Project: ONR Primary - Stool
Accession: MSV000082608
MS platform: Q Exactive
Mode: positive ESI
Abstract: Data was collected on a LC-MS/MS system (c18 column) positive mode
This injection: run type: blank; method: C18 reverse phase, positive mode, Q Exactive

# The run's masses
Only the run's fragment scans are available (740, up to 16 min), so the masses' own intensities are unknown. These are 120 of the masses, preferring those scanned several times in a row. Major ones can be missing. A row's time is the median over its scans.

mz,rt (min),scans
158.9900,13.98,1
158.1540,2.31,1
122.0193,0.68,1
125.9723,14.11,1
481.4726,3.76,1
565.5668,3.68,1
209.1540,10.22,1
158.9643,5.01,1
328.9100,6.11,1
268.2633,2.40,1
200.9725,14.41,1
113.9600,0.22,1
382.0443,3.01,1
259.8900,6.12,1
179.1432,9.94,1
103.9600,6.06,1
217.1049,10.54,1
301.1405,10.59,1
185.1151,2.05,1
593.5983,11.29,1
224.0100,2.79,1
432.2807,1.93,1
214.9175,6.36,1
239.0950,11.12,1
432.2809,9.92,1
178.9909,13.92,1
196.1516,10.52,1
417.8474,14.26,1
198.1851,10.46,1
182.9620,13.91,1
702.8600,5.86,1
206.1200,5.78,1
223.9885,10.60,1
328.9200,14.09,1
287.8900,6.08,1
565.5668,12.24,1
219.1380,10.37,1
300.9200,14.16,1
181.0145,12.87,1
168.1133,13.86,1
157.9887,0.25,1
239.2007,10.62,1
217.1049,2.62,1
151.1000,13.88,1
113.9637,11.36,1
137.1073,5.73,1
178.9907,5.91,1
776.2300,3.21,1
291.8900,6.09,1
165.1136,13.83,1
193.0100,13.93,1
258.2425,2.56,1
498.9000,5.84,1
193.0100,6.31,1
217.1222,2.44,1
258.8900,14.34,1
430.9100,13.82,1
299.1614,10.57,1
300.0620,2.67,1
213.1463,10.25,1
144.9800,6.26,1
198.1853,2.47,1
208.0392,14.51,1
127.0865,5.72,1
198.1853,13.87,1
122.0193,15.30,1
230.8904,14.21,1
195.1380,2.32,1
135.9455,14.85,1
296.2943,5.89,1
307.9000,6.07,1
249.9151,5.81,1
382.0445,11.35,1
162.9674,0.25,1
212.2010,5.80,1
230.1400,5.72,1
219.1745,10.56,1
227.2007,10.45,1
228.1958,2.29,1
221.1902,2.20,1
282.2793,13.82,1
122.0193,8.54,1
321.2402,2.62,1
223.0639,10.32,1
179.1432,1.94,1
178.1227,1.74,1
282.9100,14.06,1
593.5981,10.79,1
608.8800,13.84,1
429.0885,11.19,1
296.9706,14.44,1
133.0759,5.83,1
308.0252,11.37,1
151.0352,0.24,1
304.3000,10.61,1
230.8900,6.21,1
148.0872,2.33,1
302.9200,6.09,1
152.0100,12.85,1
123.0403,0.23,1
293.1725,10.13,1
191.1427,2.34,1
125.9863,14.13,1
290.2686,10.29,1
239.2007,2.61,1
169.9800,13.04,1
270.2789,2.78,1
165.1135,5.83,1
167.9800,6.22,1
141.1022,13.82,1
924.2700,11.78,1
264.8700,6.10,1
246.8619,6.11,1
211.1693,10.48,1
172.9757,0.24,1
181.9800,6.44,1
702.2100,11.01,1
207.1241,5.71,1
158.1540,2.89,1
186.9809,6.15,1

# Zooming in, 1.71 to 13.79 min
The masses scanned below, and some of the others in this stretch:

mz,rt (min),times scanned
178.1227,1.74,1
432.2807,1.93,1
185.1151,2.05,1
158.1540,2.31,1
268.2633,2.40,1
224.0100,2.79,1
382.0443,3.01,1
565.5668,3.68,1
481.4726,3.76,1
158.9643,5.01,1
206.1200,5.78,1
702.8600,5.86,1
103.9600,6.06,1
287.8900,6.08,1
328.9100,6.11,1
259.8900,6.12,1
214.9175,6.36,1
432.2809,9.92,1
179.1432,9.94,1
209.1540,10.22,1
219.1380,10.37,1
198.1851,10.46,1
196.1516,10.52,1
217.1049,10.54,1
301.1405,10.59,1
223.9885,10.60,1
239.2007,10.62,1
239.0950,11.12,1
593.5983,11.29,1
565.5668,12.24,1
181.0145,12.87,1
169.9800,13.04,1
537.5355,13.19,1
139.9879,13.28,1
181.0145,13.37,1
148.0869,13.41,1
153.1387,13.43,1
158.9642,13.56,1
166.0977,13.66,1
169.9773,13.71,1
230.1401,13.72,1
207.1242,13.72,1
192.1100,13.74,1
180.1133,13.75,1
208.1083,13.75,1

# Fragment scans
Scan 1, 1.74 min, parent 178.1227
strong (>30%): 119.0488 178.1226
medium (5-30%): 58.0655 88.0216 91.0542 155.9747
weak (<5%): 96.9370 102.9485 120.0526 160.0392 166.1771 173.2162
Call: The ion is C11H16NO+. Confidence 1.00.
Chance of each structure for C11H16NO [M]+: trimethyl(phenacyl)azanium, C[N+](C)(C)CC(=O)c1ccccc1 (0.23); (3-formylphenyl)methyl-trimethylazanium, C[N+](C)(C)Cc1cccc(C=O)c1 (0.18); (2-formylphenyl)methyl-trimethylazanium, C[N+](C)(C)Cc1ccccc1C=O (0.17); (4-formylphenyl)methyl-trimethylazanium, C[N+](C)(C)Cc1ccc(C=O)cc1 (0.04); not listed (0.38)
Annotated peaks: 178.1226 precursor; 119.0488 C8H7O+ loss of C3H9N; 91.0542 C7H7+ loss of C4H9NO; 58.0655 C3H8N+

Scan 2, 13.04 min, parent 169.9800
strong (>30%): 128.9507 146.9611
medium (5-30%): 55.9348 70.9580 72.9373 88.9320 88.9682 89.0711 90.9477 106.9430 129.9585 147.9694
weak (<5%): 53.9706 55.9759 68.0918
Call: Reads as inorganic or metal-containing ion. Confidence 0.80.

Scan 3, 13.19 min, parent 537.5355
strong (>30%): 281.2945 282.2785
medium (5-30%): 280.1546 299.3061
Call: [M+H]+ of C34H68N2O2; a weak lead is N-[2-(hexadecanoylamino)ethyl]hexadecanamide, CCCCCCCCCCCCCCCC(=O)NCCNC(=O)CCCCCCCCCCCCCCC or something close to it. Confidence 0.51. Likely class: Fatty Acyls.
Chance of each structure for C34H68N2O2 [M+H]+: N-[2-(hexadecanoylamino)ethyl]hexadecanamide, CCCCCCCCCCCCCCCC(=O)NCCNC(=O)CCCCCCCCCCCCCCC (0.42); 2-hexyl-N-[2-(2-hexyldecanoylamino)ethyl]decanamide, CCCCCCCCC(CCCCCC)C(=O)NCCNC(=O)C(CCCCCC)CCCCCCCC (0.04); not listed (0.54)
Annotated peaks: 299.3061 C18H39N2O+; 282.2785 C18H36NO+; 281.2945 C18H37N2+

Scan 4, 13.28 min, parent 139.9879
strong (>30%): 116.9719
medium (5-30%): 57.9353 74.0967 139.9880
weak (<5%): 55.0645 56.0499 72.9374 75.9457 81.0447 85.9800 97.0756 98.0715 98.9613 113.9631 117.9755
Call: Likely nickel adduct ion: NiC4H6N2+. Confidence 0.60.

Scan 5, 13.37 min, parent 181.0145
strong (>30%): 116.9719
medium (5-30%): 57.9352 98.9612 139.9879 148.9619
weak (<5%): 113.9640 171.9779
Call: Reads as inorganic or metal-containing ion. Confidence 0.80.

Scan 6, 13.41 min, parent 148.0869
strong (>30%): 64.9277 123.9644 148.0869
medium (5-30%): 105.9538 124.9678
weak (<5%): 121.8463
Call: Ion formula probably C8H10N3+. This scan alone may not settle the call. Much of the strong signal is not assigned to this ion.

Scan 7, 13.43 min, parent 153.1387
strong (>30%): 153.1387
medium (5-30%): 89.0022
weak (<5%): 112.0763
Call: Ion formula probably C9H17N2+. This scan alone may not settle the call.

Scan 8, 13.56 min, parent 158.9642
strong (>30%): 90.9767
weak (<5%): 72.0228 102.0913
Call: Reads as salt cluster ion. This scan alone may not settle the call. Confidence 0.95.

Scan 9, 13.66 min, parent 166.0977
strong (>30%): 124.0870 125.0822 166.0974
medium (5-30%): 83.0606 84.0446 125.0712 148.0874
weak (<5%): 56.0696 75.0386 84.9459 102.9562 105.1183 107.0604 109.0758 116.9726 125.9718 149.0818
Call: C8H12N3O+; most likely C8H11N3O as [M+H]+. No structure assigned. Confidence 0.88.
Chance of each structure for C8H11N3O [M+H]+: N-(2,5-dimethylpyrimidin-4-yl)acetamide, CC(=O)Nc1nc(C)ncc1C (in silico) (0.09); CC(=O)Nc1cnc(C)nc1C (in silico) (0.04); CC(=O)Nc1nc(C)cnc1C (in silico) (0.04); not listed (0.83)
Annotated peaks: 166.0974 precursor; 148.0874 C8H10N3+ loss of H2O; 125.0712 C6H9N2O+ loss of C2H3N; 124.0870 C6H10N3+ loss of C2H2O; 84.0446 C4H6NO+ loss of C4H6N2; 83.0606 C4H7N2+ loss of C4H5NO

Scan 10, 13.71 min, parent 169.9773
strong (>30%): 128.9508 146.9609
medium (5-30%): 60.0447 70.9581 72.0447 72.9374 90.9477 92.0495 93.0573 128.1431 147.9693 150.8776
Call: Reads as inorganic or metal-containing ion. Confidence 0.80.

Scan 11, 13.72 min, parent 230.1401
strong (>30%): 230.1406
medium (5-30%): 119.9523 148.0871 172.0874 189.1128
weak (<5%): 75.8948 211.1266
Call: C12H16N5+; most likely C12H15N5 as [M+H]+. No structure assigned. Confidence 0.90.
Chance of each structure for C12H15N5 [M+H]+: Cc1cc(Nc2cc(C)nc(C)n2)nc(C)n1 (0.16); not listed (0.84)
Annotated peaks: 230.1406 precursor; 189.1128 C10H13N4+ loss of C2H3N; 172.0874 C10H10N3+ loss of C2H6N2; 148.0871 C8H10N3+ loss of C4H6N2

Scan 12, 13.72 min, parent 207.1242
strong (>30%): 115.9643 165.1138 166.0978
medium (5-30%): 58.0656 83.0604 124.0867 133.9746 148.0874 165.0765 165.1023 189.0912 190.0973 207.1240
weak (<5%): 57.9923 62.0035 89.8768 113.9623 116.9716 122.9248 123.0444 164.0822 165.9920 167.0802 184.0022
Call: The ion is C10H15N4O+.

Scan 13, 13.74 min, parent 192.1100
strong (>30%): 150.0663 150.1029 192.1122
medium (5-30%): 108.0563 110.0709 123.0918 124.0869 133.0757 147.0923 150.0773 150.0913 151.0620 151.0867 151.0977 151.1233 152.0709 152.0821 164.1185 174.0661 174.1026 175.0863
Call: Unassigned.

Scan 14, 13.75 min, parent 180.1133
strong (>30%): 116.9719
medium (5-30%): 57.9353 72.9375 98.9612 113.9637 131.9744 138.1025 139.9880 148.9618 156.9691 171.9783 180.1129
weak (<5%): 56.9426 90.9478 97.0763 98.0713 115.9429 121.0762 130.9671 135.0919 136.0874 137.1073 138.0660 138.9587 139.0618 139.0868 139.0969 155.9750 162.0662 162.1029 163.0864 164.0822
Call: Ion formula probably C9H14N3O+. This ion alone may not settle the call. Much of the strong signal is not assigned to this ion.

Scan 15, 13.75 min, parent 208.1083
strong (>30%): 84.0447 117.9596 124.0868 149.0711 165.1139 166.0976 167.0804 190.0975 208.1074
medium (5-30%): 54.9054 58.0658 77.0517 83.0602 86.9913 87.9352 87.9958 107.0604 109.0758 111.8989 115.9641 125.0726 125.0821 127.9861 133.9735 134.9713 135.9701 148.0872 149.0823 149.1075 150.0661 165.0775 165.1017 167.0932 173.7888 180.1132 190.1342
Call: Ion formula probably C10H14N3O2+. Confidence 0.52.
Annotated peaks: 208.1074 precursor; 190.0975 C10H12N3O+ loss of H2O; 180.1132 C9H14N3O+ loss of CO; 167.0932 C9H13NO2+•; 166.0976 C8H12N3O+ loss of C2H2O; 165.1017 C9H13N2O+ loss of HNCO; 150.0661 C7H8N3O+ loss of C3H6O; 149.1075 C9H13N2+ loss of CHNO2; 149.0711 C8H9N2O+ loss of C2H5NO; 148.0872 C8H10N3+ loss of C2H4O2; 124.0868 C6H10N3+ loss of C4H4O2; 109.0758 C6H9N2+ loss of C4H5NO2; 107.0604 C6H7N2+; 84.0447 C4H6NO+; 83.0602 C4H7N2+; 58.0658 C3H8N+

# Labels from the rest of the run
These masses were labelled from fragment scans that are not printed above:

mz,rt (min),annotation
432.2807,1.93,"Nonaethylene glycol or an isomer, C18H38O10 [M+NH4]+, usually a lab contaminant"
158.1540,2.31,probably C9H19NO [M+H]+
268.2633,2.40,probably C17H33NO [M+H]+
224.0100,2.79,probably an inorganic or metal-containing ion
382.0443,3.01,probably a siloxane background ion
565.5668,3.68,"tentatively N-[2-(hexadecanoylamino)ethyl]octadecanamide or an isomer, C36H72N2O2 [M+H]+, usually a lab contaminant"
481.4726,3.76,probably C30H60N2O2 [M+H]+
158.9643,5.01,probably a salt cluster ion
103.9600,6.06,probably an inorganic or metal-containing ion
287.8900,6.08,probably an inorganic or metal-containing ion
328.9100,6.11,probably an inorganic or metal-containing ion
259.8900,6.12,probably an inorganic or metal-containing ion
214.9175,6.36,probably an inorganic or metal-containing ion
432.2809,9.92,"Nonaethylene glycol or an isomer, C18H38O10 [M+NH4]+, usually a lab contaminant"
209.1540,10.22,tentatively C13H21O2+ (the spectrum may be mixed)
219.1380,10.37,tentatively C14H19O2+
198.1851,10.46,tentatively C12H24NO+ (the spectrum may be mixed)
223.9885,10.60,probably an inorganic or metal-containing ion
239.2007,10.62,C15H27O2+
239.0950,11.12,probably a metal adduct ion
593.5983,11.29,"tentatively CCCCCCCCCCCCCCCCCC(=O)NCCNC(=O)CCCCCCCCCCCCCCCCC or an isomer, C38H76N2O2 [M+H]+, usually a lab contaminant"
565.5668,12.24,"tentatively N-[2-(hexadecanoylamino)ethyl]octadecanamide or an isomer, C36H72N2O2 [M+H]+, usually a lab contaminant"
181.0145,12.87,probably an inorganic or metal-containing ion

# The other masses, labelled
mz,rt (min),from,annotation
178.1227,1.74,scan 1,C11H16NO+
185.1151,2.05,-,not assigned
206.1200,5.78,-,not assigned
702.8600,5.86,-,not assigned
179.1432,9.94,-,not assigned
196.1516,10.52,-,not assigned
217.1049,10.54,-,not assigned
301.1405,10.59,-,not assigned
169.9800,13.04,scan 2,probably an inorganic or metal-containing ion
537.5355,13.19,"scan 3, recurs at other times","tentatively N-[2-(hexadecanoylamino)ethyl]hexadecanamide or an isomer, C34H68N2O2 [M+H]+, usually a lab contaminant (perhaps background, or a peak's tail)"
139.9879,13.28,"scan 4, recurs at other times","probably a nickel adduct ion (perhaps background, or a peak's tail)"
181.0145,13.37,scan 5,probably an inorganic or metal-containing ion
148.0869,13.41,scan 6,tentatively C8H10N3+ (the spectrum may be mixed)
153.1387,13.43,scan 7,tentatively C9H17N2+
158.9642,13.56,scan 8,probably a salt cluster ion
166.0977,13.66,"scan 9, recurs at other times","probably C8H11N3O [M+H]+ (perhaps background, or a peak's tail)"
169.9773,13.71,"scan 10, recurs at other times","probably an inorganic or metal-containing ion (perhaps background, or a peak's tail)"
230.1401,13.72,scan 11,probably C12H15N5 [M+H]+
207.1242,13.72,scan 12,probably C10H15N4O+
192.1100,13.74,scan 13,not assigned
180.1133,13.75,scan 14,tentatively C9H14N3O+ (the spectrum may be mixed)
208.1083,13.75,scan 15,tentatively C10H14N3O2+